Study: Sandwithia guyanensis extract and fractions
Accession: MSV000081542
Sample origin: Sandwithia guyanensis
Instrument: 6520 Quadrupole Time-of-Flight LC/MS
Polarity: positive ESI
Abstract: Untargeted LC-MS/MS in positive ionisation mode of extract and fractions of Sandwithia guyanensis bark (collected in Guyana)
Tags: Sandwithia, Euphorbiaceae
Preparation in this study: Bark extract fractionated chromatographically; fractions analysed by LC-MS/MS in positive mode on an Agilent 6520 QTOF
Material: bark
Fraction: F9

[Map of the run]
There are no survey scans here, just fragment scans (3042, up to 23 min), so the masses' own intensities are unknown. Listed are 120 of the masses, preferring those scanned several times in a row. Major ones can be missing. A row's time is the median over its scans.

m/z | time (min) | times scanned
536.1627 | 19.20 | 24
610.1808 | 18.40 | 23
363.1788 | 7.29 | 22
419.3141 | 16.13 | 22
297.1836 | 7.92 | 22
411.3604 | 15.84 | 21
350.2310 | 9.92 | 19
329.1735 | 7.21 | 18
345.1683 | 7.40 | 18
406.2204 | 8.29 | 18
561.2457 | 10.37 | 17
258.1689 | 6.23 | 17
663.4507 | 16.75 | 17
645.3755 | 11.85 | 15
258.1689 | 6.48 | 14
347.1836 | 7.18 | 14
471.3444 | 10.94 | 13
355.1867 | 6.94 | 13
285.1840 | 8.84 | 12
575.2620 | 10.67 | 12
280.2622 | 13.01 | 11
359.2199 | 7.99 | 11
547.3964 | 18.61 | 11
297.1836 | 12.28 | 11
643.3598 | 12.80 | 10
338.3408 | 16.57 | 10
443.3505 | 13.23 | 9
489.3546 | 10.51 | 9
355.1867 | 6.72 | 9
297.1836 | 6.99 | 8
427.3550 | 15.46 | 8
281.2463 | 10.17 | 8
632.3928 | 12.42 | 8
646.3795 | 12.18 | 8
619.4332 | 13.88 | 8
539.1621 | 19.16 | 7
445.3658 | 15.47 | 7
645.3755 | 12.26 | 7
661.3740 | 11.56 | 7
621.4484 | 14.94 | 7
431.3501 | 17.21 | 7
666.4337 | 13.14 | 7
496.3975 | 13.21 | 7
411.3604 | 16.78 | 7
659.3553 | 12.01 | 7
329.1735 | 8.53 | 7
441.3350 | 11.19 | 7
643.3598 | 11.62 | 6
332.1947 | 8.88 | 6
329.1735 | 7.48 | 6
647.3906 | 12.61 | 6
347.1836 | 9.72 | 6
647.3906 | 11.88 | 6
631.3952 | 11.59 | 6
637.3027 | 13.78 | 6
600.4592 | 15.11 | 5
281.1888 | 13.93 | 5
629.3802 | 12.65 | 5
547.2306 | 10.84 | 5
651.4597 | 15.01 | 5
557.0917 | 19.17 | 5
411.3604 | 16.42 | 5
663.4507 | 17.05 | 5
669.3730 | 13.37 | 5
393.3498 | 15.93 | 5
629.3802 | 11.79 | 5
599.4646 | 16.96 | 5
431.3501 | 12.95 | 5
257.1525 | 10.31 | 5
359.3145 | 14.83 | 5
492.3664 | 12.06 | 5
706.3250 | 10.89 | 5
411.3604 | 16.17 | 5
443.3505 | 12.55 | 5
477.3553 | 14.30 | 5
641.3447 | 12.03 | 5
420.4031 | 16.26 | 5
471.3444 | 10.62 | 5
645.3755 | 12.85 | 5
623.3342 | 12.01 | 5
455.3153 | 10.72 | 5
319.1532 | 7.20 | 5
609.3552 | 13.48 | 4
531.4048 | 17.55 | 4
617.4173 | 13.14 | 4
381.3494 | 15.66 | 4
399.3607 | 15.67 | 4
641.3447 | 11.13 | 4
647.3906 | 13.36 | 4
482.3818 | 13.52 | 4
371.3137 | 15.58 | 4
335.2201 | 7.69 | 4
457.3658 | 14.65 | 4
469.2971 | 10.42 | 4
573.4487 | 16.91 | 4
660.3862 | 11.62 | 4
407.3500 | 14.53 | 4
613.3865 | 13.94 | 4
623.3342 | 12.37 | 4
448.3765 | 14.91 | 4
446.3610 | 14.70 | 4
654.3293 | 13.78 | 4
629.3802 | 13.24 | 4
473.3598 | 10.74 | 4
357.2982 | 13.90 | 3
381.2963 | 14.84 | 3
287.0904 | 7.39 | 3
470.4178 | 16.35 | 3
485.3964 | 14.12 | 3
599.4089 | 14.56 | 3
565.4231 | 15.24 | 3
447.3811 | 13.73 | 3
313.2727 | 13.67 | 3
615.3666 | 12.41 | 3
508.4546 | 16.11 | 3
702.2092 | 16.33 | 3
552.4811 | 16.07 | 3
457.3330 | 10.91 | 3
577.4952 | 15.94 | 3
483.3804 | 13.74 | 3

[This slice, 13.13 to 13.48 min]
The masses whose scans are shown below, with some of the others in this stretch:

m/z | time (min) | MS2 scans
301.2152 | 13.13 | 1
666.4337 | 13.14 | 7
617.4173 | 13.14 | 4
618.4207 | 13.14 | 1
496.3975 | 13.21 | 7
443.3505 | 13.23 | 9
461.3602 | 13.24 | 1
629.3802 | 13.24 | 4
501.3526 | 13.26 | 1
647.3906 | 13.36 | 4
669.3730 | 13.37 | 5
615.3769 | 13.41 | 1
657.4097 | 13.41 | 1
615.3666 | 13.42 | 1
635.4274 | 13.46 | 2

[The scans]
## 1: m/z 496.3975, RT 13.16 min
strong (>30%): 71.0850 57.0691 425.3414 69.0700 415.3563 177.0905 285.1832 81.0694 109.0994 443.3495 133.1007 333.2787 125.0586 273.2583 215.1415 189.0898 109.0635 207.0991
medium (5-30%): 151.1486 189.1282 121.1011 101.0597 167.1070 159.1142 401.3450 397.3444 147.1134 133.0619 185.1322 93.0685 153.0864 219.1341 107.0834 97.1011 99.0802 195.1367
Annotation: Ion formula probably C29H54NO5+.
Peaks: 425.3414 C29H45O2+; 415.3563 C28H47O2+; 333.2787 C22H37O2+; 273.2583 C20H33+; 189.1282 C13H17O+; 185.1322 C14H17+; 177.0905 C11H13O2+; 167.1070 C10H15O2+; 151.1486 C11H19+; 133.1007 C10H13+; 121.1011 C9H13+; 101.0597 C5H9O2+; 99.0802 C6H11O+; 97.1011 C7H13+; 81.0694 C6H9+; 71.0850 C5H11+; 69.0700 C5H9+; 57.0691 C4H9+

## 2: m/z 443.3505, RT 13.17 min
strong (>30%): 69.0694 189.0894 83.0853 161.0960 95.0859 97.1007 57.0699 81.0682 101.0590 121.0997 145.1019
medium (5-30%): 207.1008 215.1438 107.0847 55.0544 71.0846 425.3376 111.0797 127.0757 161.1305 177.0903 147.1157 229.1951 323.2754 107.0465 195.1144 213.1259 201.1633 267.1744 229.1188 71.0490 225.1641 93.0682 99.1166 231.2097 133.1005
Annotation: The ion is C29H47O3+.
Peaks: 229.1951 C17H25+; 225.1641 C17H21+; 215.1438 C15H19O+; 207.1008 C12H15O3+; 201.1633 C15H21+; 177.0903 C11H13O2+; 161.0960 C11H13O+; 145.1019 C11H13+; 133.1005 C10H13+; 127.0757 C7H11O2+; 111.0797 C7H11O+; 107.0847 C8H11+; 101.0590 C5H9O2+; 99.1166 C7H15+; 97.1007 C7H13+; 95.0859 C7H11+; 83.0853 C6H11+; 71.0846 C5H11+; 71.0490 C4H7O+; 69.0694 C5H9+; 57.0699 C4H9+; 55.0544 C4H7+

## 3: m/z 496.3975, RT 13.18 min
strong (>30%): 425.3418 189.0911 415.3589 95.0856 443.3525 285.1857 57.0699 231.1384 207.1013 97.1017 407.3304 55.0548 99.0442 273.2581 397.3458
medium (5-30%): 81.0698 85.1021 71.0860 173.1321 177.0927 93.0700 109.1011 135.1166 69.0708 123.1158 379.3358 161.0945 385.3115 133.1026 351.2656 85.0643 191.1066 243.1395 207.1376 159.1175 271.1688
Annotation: Ion C29H54NO5+, likely [M+NH4]+ of C29H50O5; structure open. Likely class: Steroids and steroid derivatives.
Peaks: 443.3525 C29H47O3+; 425.3418 C29H45O2+; 415.3589 C28H47O2+; 407.3304 C29H43O+; 397.3458 C28H45O+; 385.3115 C26H41O2+; 379.3358 C28H43+; 273.2581 C20H33+; 271.1688 C18H23O2+; 231.1384 C15H19O2+; 207.1376 C13H19O2+; 207.1013 C12H15O3+; 191.1066 C12H15O2+; 189.0911 C12H13O2+; 173.1321 C13H17+; 159.1175 C12H15+; 135.1166 C10H15+; 109.1011 C8H13+; 99.0442 C5H7O2+; 97.1017 C7H13+; 95.0856 C7H11+; 93.0700 C7H9+; 85.1021 C6H13+; 85.0643 C5H9O+; 81.0698 C6H9+; 71.0860 C5H11+; 69.0708 C5H9+; 57.0699 C4H9+; 55.0548 C4H7+

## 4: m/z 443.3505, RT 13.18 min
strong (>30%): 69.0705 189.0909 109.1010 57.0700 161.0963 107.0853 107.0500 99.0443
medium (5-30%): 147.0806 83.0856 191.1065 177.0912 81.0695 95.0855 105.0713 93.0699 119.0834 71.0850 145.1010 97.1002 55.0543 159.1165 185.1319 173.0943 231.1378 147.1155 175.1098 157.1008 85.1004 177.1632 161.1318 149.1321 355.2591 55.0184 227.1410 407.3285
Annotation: The ion is C29H47O3+.
Peaks: 231.1378 C15H19O2+; 191.1065 C12H15O2+; 189.0909 C12H13O2+; 185.1319 C14H17+; 177.1632 C13H21+; 177.0912 C11H13O2+; 161.1318 C12H17+; 161.0963 C11H13O+; 159.1165 C12H15+; 157.1008 C12H13+; 149.1321 C11H17+; 147.0806 C10H11O+; 145.1010 C11H13+; 109.1010 C8H13+; 107.0853 C8H11+; 107.0500 C7H7O+; 99.0443 C5H7O2+; 95.0855 C7H11+; 93.0699 C7H9+; 85.1004 C6H13+; 83.0856 C6H11+; 81.0695 C6H9+; 71.0850 C5H11+; 69.0705 C5H9+; 57.0700 C4H9+; 55.0543 C4H7+; 55.0184 C3H3O+

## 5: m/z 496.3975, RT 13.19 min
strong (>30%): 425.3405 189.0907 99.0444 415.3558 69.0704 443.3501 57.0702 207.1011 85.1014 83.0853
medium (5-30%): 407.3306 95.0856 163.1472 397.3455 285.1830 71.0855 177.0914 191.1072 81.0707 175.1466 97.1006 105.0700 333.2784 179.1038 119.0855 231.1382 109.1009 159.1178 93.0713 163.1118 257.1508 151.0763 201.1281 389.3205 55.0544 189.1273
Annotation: Ion C29H54NO5+, likely [M+NH4]+ of C29H50O5; structure open. Likely class: Steroids and steroid derivatives.
Peaks: 425.3405 C29H45O2+; 415.3558 C28H47O2+; 407.3306 C29H43O+; 397.3455 C28H45O+; 333.2784 C22H37O2+; 231.1382 C15H19O2+; 207.1011 C12H15O3+; 201.1281 C14H17O+; 191.1072 C12H15O2+; 189.1273 C13H17O+; 189.0907 C12H13O2+; 177.0914 C11H13O2+; 163.1118 C11H15O+; 159.1178 C12H15+; 151.0763 C9H11O2+; 119.0855 C9H11+; 109.1009 C8H13+; 105.0700 C8H9+; 99.0444 C5H7O2+; 97.1006 C7H13+; 95.0856 C7H11+; 85.1014 C6H13+; 83.0853 C6H11+; 81.0707 C6H9+; 71.0855 C5H11+; 69.0704 C5H9+; 57.0702 C4H9+; 55.0544 C4H7+

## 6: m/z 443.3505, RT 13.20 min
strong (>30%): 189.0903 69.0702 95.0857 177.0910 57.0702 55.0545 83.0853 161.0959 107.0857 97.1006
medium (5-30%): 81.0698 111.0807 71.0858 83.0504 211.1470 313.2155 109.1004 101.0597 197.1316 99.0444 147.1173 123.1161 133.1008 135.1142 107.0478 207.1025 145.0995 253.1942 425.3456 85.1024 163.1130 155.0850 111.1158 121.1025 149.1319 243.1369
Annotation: The ion is C29H47O3+.
Peaks: 313.2155 C21H29O2+; 253.1942 C19H25+; 207.1025 C12H15O3+; 197.1316 C15H17+; 189.0903 C12H13O2+; 177.0910 C11H13O2+; 161.0959 C11H13O+; 155.0850 C12H11+; 149.1319 C11H17+; 147.1173 C11H15+; 133.1008 C10H13+; 123.1161 C9H15+; 111.0807 C7H11O+; 109.1004 C8H13+; 107.0857 C8H11+; 101.0597 C5H9O2+; 99.0444 C5H7O2+; 97.1006 C7H13+; 95.0857 C7H11+; 83.0853 C6H11+; 81.0698 C6H9+; 71.0858 C5H11+; 69.0702 C5H9+; 57.0702 C4H9+; 55.0545 C4H7+

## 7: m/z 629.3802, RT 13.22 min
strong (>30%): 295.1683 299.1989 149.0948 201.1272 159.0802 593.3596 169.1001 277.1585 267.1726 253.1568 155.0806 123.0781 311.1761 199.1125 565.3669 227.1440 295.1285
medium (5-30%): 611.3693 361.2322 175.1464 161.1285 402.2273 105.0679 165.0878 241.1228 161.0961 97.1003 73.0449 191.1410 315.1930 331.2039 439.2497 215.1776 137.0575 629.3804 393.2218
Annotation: The ion is C40H53O6+. This scan alone may not settle the call.

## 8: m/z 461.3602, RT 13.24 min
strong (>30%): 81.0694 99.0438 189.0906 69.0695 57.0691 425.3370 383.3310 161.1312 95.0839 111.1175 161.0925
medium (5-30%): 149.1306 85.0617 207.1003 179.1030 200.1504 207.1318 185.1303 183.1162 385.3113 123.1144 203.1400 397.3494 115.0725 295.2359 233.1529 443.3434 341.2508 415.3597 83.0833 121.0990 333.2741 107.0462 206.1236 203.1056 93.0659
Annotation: The ion is C29H49O4+.
Peaks: 385.3113 C26H41O2+; 383.3310 C27H43O+; 233.1529 C15H21O2+; 189.0906 C12H13O2+; 183.1162 C14H15+; 111.1175 C8H15+; 99.0438 C5H7O2+; 81.0694 C6H9+; 69.0695 C5H9+; 57.0691 C4H9+

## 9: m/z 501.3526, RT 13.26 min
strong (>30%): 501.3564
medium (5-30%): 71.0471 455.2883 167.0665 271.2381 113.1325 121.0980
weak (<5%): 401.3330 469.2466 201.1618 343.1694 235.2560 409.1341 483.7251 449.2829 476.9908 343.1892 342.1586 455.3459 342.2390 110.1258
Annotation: Elutes with scan 3, and the two masses fit one molecule, C29H50O5, as [M+NH4]+ there and [M+Na]+ here. The ion is then C29H50NaO5+.

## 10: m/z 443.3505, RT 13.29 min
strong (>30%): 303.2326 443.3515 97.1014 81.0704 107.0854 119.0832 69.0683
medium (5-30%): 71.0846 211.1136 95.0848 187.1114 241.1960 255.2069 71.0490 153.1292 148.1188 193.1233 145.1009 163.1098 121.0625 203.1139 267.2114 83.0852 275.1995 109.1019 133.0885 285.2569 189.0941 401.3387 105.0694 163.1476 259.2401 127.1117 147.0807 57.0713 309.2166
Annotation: The ion is C29H47O3+.
Peaks: 443.3515 precursor; 303.2326 C20H31O2+; 285.2569 C21H33+; 275.1995 C18H27O2+; 267.2114 C20H27+; 241.1960 C18H25+; 193.1233 C12H17O2+; 187.1114 C13H15O+; 163.1476 C12H19+; 147.0807 C10H11O+; 145.1009 C11H13+; 127.1117 C8H15O+; 109.1019 C8H13+; 107.0854 C8H11+; 105.0694 C8H9+; 97.1014 C7H13+; 95.0848 C7H11+; 83.0852 C6H11+; 81.0704 C6H9+; 71.0846 C5H11+; 71.0490 C4H7O+

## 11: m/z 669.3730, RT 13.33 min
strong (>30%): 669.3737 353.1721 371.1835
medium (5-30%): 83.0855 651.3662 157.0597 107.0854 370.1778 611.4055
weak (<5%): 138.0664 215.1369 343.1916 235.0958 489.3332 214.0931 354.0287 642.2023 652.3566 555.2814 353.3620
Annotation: By mass alone: 138.0664 C6H8N3O+, 107.0854 C8H11+, 83.0855 C6H11+. Tentative formulas, best first: C38H49N6O5+, score 0.10.

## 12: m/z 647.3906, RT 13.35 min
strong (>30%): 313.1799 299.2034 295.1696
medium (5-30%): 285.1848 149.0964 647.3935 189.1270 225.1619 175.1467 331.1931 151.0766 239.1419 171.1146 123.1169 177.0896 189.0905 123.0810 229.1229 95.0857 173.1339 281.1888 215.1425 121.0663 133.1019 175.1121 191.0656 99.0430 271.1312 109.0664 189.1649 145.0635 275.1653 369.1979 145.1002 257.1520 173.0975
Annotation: By mass alone: 149.0964 C10H13O+, 133.1019 C10H13+, 123.1169 C9H15+, 123.0810 C8H11O+, 95.0857 C7H11+.

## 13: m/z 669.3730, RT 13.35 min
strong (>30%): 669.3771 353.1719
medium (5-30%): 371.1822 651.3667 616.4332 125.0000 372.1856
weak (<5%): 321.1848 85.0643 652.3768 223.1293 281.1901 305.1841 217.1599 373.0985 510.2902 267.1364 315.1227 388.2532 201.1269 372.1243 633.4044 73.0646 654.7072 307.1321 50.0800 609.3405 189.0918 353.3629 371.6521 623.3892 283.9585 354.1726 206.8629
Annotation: Ion formula probably C40H54NaO7+.
Peaks: 669.3771 precursor; 651.3667 C40H52NaO6+; 371.1822 C20H28NaO5+; 353.1719 C20H26NaO4+; 321.1848 C22H25O2+; 315.1227 C18H19O5+; 281.1901 C20H25O+; 267.1364 C16H20NaO2+; 201.1269 C14H17O+; 85.0643 C5H9O+

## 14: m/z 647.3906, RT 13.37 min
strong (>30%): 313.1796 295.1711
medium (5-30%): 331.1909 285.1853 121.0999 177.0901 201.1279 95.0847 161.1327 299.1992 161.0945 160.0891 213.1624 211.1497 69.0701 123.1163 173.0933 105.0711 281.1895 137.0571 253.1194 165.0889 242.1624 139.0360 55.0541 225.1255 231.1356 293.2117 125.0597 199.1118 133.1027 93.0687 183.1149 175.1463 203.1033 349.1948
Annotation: By mass alone: 161.1327 C12H17+, 125.0597 C7H9O2+, 123.1163 C9H15+, 69.0701 C5H9+, 55.0541 C4H7+.

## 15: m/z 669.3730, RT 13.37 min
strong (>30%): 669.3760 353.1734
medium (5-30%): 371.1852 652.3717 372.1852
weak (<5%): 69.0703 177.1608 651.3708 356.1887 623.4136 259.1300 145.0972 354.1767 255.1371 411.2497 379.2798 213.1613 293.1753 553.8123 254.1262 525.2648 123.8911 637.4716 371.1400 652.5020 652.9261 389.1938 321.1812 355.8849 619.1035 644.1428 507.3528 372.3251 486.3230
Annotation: Ion formula probably C40H54NaO7+.
Peaks: 669.3760 precursor; 652.3717 C40H53NaO6+•; 411.2497 C24H36NaO4+; 371.1852 C22H27O5+; 293.1753 C17H25O4+; 259.1300 C14H20NaO3+; 255.1371 C17H19O2+; 69.0703 C5H9+

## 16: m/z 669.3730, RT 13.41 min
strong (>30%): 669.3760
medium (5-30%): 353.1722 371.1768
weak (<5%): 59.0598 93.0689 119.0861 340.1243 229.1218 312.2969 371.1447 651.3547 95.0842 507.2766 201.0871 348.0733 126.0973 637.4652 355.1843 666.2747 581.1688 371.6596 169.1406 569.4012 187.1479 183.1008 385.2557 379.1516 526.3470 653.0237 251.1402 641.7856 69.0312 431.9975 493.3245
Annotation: By mass alone: 119.0861 C9H11+, 59.0598 C2H7N2+.

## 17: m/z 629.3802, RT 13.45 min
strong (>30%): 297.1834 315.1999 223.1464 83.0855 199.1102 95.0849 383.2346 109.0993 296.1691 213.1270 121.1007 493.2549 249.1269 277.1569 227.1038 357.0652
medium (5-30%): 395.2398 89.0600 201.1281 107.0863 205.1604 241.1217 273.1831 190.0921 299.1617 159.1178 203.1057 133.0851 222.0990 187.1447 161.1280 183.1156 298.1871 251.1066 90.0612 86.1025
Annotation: Ion formula probably C40H53O6+. This scan alone may not settle the call.

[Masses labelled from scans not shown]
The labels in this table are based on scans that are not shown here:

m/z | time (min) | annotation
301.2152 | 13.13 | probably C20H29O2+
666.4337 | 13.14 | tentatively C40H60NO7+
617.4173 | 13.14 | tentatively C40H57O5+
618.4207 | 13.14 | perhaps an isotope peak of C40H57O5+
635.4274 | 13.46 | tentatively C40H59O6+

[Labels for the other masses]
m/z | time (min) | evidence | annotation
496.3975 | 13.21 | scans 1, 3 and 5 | probably C29H50O5 [M+NH4]+
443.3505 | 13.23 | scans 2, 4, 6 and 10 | C29H47O3+
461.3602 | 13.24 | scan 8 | C29H49O4+
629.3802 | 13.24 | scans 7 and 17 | probably C40H53O6+
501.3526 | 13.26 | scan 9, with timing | probably [M+Na]+ of the molecule that gives 496.3975 (C29H50O5)
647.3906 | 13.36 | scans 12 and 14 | unassigned
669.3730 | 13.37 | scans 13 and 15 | tentatively C40H54NaO7+
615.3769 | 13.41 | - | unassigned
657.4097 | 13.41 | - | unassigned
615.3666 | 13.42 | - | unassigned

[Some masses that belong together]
- At 13.21 min, 2 masses probably come from one molecule, C29H50O5: 496.3975 [M+NH4]+ and 501.3526 [M+Na]+.